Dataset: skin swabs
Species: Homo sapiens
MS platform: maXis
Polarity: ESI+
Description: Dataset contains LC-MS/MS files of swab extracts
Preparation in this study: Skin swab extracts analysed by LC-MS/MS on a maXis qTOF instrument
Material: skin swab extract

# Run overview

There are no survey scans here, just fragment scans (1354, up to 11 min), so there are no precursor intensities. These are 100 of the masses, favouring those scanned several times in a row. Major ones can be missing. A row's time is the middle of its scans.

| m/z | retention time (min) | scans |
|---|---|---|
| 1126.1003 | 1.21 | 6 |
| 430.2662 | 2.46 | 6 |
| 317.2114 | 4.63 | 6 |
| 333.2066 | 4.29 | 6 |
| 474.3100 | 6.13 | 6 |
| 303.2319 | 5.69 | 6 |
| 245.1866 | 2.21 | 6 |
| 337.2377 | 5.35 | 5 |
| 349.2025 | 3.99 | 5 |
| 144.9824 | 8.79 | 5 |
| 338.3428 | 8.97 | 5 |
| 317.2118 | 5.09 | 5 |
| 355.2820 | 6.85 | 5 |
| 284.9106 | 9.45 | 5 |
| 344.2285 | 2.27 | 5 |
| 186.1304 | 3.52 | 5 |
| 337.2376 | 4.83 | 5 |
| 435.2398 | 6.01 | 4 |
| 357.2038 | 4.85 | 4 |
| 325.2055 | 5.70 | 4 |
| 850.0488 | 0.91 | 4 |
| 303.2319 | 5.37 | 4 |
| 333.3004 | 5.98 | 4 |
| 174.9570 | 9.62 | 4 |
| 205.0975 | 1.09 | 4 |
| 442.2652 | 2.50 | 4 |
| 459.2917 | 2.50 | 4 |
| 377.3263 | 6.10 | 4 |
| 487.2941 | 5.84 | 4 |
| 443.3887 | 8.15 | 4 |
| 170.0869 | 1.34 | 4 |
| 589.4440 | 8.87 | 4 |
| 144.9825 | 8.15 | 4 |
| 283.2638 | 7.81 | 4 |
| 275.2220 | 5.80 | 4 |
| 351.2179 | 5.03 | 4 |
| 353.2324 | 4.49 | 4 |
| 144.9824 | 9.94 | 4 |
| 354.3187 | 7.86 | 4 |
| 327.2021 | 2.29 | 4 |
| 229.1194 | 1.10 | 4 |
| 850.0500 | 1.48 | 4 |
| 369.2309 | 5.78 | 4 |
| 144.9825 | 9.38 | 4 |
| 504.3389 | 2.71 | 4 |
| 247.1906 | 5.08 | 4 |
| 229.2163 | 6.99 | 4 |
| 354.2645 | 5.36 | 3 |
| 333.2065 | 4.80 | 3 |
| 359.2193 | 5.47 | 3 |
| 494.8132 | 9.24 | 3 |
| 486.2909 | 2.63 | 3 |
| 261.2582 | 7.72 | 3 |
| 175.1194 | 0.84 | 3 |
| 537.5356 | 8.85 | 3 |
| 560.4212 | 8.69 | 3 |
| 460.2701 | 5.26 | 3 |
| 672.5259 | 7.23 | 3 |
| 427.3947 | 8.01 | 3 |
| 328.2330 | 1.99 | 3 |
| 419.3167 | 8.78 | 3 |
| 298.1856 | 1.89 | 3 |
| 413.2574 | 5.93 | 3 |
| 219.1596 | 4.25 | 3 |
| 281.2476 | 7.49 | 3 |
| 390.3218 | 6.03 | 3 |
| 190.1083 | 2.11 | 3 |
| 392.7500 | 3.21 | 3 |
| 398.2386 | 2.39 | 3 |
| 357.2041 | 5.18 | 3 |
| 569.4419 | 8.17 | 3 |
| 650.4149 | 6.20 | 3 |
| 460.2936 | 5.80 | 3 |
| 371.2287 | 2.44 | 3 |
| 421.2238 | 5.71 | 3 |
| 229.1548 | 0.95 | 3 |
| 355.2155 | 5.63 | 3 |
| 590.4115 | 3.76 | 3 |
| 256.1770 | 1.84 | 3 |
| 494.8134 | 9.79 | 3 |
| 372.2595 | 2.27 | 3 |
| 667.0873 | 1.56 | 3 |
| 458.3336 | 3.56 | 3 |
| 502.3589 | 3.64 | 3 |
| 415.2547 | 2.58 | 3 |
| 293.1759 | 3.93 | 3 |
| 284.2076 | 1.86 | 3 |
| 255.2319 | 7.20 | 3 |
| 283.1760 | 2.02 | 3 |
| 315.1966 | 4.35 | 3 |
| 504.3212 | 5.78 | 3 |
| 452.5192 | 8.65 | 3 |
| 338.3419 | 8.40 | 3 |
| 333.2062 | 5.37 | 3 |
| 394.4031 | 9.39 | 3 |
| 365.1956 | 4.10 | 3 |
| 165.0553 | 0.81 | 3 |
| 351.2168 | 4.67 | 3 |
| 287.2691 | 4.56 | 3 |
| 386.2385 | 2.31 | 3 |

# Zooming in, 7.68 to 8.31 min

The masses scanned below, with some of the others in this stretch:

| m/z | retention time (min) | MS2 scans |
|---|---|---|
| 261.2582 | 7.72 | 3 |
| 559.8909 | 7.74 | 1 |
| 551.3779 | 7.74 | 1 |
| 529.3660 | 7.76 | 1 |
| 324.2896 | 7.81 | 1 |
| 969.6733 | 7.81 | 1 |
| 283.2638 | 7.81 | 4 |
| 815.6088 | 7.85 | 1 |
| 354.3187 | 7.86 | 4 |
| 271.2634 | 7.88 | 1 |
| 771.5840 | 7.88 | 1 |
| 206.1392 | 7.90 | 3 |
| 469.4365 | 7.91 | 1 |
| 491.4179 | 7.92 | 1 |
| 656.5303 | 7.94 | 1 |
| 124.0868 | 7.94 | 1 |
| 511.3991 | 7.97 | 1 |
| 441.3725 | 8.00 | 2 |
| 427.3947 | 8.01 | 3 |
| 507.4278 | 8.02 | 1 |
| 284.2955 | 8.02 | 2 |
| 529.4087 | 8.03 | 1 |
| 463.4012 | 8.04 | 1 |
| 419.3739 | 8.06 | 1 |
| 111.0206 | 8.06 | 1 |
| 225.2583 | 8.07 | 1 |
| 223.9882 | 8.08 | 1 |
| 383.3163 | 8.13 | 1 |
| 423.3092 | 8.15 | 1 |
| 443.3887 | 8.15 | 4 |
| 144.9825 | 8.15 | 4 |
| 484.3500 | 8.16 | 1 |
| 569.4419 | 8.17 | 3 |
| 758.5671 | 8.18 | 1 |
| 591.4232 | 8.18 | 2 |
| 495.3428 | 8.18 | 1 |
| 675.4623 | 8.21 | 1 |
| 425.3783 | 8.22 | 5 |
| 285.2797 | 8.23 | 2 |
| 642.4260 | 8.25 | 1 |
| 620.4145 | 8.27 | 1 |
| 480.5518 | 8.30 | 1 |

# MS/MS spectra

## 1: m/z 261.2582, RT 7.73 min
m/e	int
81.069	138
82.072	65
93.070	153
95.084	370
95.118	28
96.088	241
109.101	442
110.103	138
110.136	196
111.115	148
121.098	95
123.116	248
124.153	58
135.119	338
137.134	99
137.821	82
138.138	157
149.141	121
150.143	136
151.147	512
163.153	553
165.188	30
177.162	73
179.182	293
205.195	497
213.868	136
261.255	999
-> Ion formula C19H33+; adduct and structure open.
Assigned peaks: m/z 261.255 precursor; m/z 205.195 C15H25+; m/z 177.162 C13H21+; m/z 151.147 C11H19+; m/z 137.134 C10H17+; m/z 123.116 C9H15+; m/z 111.115 C8H15+; m/z 109.101 C8H13+; m/z 95.084 C7H11+; m/z 93.070 C7H9+; m/z 81.069 C6H9+

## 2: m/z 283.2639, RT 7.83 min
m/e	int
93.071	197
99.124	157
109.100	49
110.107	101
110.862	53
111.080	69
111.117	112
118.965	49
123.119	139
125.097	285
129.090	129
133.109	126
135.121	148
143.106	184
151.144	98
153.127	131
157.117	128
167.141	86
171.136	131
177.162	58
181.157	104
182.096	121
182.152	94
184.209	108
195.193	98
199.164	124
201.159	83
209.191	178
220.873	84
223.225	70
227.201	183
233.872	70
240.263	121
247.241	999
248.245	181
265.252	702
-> C18H35O2+; most likely C18H34O2 as [M+H]+. No structure assigned.
Assigned peaks: m/z 265.252 C18H33O+; m/z 247.241 C18H31+; m/z 227.201 C14H27O2+; m/z 209.191 C14H25O+; m/z 181.157 C12H21O+; m/z 167.141 C11H19O+; m/z 153.127 C10H17O+; m/z 143.106 C8H15O2+; m/z 129.090 C7H13O2+; m/z 125.097 C8H13O+; m/z 111.117 C8H15+; m/z 111.080 C7H11O+; m/z 109.100 C8H13+; m/z 93.071 C7H9+
Structure candidates for C18H34O2 [M+H]+, most likely first: 10% 5-tetradecyloxolan-2-one, CCCCCCCCCCCCCCC1CCC(=O)O1; 6% 13-hexyl-oxacyclotridecan-2-one, CCCCCCC1CCCCCCCCCCC(=O)O1; 84% not listed

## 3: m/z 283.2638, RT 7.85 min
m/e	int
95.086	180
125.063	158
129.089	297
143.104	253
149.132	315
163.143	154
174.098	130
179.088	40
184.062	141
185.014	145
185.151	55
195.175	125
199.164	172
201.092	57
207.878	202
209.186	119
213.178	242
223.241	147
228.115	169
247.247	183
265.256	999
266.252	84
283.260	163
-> C18H35O2+; most likely C18H34O2 as [M+H]+. No structure assigned.

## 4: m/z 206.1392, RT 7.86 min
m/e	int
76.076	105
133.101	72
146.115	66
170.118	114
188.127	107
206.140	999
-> Tentatively Dexpanthenol, CC(C)(CO)C(O)C(=O)NCCCO (C9H19NO4, [M+H]+).
Assigned peaks: m/z 206.140 precursor; m/z 188.127 C9H18NO3+; m/z 170.118 C9H16NO2+; m/z 76.076 C3H10NO+
Structure candidates for C9H19NO4 [M+H]+, most likely first: 63% Dexpanthenol, CC(C)(CO)C(O)C(=O)NCCCO; 37% not listed

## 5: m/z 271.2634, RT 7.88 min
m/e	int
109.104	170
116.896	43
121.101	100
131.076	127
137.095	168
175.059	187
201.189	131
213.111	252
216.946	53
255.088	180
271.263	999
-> Best ion formula, uncertain: C17H35O2+.

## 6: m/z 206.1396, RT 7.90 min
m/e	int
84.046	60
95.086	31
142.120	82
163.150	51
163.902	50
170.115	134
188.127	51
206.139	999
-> Ion formula C9H20NO4+; adduct and structure open. A better scan would help confirm this.

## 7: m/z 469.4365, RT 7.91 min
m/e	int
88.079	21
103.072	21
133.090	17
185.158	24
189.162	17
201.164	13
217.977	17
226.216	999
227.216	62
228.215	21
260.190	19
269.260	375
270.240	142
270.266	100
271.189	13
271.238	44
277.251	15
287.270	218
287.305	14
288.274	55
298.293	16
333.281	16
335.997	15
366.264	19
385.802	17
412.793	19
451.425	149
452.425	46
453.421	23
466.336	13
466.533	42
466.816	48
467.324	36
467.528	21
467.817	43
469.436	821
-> [M+H]+ of C28H56N2O3; a weak lead is N-[2-[dodecanoyl(2-hydroxyethyl)amino]ethyl]dodecanamide, CCCCCCCCCCCC(=O)NCCN(CCO)C(=O)CCCCCCCCCCC or something close to it.
Assigned peaks: m/z 469.436 precursor; m/z 451.425 C28H55N2O2+; m/z 287.270 C16H35N2O2+; m/z 271.238 C15H31N2O2+; m/z 270.240 C16H32NO2+; m/z 269.260 C16H33N2O+; m/z 226.216 C14H28NO+

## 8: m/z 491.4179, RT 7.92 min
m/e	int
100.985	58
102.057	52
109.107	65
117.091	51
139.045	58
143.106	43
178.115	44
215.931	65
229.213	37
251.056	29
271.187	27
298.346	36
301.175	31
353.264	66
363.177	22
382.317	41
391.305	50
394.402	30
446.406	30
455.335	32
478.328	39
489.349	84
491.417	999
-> Appears at about the same time as scan 7, and together they fit one molecule, C28H56N2O3, as [M+H]+ there and [M+Na]+ here. So this ion is probably C28H56N2NaO3+.

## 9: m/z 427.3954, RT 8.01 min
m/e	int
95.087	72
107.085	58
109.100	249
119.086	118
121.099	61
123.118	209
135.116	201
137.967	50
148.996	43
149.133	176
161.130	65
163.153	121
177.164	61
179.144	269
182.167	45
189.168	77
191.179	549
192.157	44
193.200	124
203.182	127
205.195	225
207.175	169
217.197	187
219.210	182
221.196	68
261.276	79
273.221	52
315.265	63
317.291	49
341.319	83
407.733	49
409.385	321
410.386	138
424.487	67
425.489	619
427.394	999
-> C30H51O+; most likely C30H50O as [M+H]+. No structure assigned.
Assigned peaks: m/z 427.394 precursor; m/z 409.385 C30H49+; m/z 341.319 C25H41+; m/z 315.265 C22H35O+; m/z 273.221 C19H29O+; m/z 219.210 C16H27+; m/z 217.197 C16H25+; m/z 207.175 C14H23O+; m/z 205.195 C15H25+; m/z 191.179 C14H23+; m/z 179.144 C12H19O+; m/z 177.164 C13H21+; m/z 149.133 C11H17+; m/z 135.116 C10H15+; m/z 123.118 C9H15+; m/z 119.086 C9H11+; m/z 109.100 C8H13+; m/z 107.085 C8H11+; m/z 95.087 C7H11+
Structure candidates for C30H50O [M+H]+, most likely first: 13% 3-Epilupeol, C=C(C)C1CCC2(C)CCC3(C)C(CCC4C5(C)CCC(O)C(C)(C)C5CCC43C)C12; 12% beta-amyrin, CC1(C)CCC2(C)CCC3(C)C(=CCC4C5(C)CCC(O)C(C)(C)C5CCC43C)C2C1; 5% lanosterol, CC(C)=CCCC(C)C1CCC2(C)C3=C(CCC12C)C1(C)CCC(O)C(C)(C)C1CC3; 4% Tetrahymanone, CC1(C)CCCC2(C)C1CCC1(C)C2CCC2C3(C)CCC(=O)C(C)(C)C3CCC21C; 66% not listed

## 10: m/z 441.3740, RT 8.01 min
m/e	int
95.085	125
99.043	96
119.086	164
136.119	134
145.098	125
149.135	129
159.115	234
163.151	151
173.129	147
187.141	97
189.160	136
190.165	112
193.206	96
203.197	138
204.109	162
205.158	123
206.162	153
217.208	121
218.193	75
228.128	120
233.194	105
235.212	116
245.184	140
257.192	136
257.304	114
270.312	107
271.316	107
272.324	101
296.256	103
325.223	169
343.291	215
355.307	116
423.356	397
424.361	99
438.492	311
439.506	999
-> Best ion formula, uncertain: C30H49O2+.

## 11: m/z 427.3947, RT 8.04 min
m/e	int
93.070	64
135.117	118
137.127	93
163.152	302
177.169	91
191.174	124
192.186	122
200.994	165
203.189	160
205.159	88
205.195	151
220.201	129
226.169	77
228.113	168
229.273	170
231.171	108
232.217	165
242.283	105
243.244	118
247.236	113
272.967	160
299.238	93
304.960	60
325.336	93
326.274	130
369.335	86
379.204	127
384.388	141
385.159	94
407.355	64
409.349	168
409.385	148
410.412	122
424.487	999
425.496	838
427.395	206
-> Ion formula C30H51O+; adduct and structure open. A better scan would help confirm this. Some main peaks are unassigned, so the spectrum may be mixed.

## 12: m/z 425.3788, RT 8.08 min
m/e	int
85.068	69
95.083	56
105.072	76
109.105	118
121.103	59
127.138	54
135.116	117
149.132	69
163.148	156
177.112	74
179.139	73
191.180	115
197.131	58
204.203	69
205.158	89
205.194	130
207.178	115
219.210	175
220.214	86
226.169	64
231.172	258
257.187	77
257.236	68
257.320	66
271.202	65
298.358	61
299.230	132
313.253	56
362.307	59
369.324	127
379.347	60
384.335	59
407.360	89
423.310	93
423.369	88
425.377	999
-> Best ion formula, uncertain: C30H49O+.

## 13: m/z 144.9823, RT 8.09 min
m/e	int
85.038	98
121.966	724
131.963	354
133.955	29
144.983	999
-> Ion formula C5H2N2NaS+; adduct and structure open. A better scan would help confirm this.

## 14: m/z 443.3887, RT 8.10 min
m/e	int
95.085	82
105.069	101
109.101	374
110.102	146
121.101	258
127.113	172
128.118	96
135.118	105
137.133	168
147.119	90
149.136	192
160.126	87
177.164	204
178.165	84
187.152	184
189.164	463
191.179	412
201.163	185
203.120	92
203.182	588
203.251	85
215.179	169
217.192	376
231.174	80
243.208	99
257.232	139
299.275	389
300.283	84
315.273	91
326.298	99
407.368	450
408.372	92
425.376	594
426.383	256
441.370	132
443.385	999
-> C30H51O2+; most likely C30H50O2 as [M+H]+. No structure assigned.
Assigned peaks: m/z 443.385 precursor; m/z 425.376 C30H49O+; m/z 407.368 C30H47+; m/z 299.275 C22H35+; m/z 243.208 C18H27+; m/z 231.174 C16H23O+; m/z 215.179 C16H23+; m/z 203.182 C15H23+; m/z 201.163 C15H21+; m/z 191.179 C14H23+; m/z 189.164 C14H21+; m/z 177.164 C13H21+; m/z 137.133 C10H17+; m/z 135.118 C10H15+; m/z 127.113 C8H15O+; m/z 121.101 C9H13+; m/z 109.101 C8H13+; m/z 105.069 C8H9+; m/z 95.085 C7H11+

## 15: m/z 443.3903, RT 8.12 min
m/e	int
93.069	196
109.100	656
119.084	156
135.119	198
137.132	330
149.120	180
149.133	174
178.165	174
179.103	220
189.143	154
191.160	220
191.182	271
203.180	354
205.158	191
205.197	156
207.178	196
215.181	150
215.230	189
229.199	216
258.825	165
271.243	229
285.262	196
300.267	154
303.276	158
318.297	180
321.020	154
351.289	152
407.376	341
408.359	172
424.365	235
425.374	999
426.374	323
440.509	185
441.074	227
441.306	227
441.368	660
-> Best ion formula, uncertain: C30H51O2+. Some main peaks are unassigned, so the spectrum may be mixed.

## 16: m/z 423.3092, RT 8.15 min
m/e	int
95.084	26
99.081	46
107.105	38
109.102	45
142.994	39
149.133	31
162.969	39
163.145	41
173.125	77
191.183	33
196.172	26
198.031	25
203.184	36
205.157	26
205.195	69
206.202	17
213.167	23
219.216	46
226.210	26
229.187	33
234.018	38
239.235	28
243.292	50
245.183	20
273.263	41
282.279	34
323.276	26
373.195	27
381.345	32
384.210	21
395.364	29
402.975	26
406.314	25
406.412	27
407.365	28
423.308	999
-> Ion formula C23H44NaO5+; adduct and structure open. Another ion of the same compound would help confirm this.

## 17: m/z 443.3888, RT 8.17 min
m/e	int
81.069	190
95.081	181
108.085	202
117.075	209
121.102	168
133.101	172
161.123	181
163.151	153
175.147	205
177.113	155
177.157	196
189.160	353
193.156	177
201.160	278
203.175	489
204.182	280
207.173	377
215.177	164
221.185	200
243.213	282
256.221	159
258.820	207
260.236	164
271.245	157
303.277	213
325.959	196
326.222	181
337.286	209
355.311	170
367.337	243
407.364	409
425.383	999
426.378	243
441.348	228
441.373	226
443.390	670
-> Ion formula C30H51O2+; adduct and structure open. Some main peaks are unassigned, so the spectrum may be mixed.

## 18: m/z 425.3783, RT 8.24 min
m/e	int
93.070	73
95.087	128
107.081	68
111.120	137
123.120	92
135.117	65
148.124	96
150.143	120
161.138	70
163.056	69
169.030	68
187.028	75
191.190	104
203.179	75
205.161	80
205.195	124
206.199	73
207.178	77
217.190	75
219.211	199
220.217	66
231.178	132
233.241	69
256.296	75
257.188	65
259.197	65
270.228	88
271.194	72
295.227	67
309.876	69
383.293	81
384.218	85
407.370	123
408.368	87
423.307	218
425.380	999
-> Best ion formula, uncertain: C30H49O+.

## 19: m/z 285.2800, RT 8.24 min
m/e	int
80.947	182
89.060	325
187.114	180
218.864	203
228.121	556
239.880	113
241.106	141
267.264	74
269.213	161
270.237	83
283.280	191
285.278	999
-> Best ion formula, uncertain: C18H37O2+. A better scan would help confirm this. Some main peaks are unassigned, so the spectrum may be mixed.

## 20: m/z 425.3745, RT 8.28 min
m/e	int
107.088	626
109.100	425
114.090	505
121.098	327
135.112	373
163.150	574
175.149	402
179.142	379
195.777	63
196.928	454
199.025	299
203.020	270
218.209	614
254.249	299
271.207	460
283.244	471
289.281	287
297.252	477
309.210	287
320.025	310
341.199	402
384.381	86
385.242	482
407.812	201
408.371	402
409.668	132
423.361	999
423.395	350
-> Ion formula C30H49O+; adduct and structure open. A better scan would help confirm this.

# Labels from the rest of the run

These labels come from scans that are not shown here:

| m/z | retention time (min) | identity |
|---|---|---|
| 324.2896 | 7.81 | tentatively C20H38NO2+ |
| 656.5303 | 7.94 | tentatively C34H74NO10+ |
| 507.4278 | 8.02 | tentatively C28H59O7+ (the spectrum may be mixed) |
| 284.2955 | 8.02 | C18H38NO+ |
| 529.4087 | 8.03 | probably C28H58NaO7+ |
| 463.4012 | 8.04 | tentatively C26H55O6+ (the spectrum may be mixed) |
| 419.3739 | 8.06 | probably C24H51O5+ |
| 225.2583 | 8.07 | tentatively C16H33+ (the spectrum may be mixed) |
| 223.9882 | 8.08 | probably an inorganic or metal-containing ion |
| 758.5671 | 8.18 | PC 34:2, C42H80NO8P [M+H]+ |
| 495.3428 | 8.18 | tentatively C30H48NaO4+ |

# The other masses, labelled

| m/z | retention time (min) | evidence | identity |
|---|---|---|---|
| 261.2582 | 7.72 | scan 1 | C19H33+ |
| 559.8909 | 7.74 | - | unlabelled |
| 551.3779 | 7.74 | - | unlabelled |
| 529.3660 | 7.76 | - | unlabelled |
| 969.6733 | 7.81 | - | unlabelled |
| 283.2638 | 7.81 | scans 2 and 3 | probably C18H34O2 [M+H]+ |
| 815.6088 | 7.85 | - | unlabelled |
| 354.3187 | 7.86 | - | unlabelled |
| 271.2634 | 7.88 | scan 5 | tentatively C17H35O2+ |
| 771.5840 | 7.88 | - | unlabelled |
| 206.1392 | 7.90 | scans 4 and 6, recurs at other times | tentatively Dexpanthenol, C9H19NO4 [M+H]+ (perhaps background, or a peak's tail) |
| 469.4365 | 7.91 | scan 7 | tentatively N-[2-[dodecanoyl(2-hydroxyethyl)amino]ethyl]dodecanamide or an isomer, C28H56N2O3 [M+H]+, usually a lab contaminant |
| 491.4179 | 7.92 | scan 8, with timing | probably [M+Na]+ of the molecule that gives 469.4365 (C28H56N2O3), usually a lab contaminant |
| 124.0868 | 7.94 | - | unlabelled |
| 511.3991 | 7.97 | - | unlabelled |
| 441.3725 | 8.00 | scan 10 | tentatively C30H49O2+ |
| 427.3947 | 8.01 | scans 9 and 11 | probably C30H50O [M+H]+ |
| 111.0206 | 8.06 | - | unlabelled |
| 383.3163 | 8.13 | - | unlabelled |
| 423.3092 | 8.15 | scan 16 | probably C23H44NaO5+ |
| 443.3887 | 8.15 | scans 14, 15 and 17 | probably C30H50O2 [M+H]+ |
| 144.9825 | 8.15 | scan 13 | probably C5H2N2NaS+ |
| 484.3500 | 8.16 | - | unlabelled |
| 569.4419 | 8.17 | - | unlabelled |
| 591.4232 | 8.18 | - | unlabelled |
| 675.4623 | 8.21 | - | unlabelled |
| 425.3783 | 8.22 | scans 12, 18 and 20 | tentatively C30H49O+ |
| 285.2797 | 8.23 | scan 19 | tentatively C18H37O2+ (the spectrum may be mixed) |
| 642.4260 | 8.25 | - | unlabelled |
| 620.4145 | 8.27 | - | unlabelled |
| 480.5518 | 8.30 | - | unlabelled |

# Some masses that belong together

- At 7.91 min, 2 masses probably come from one molecule, tentatively N-[2-[dodecanoyl(2-hydroxyethyl)amino]ethyl]dodecanamide or an isomer (C28H56N2O3), usually a lab contaminant: 469.4365 [M+H]+ and 491.4179 [M+Na]+.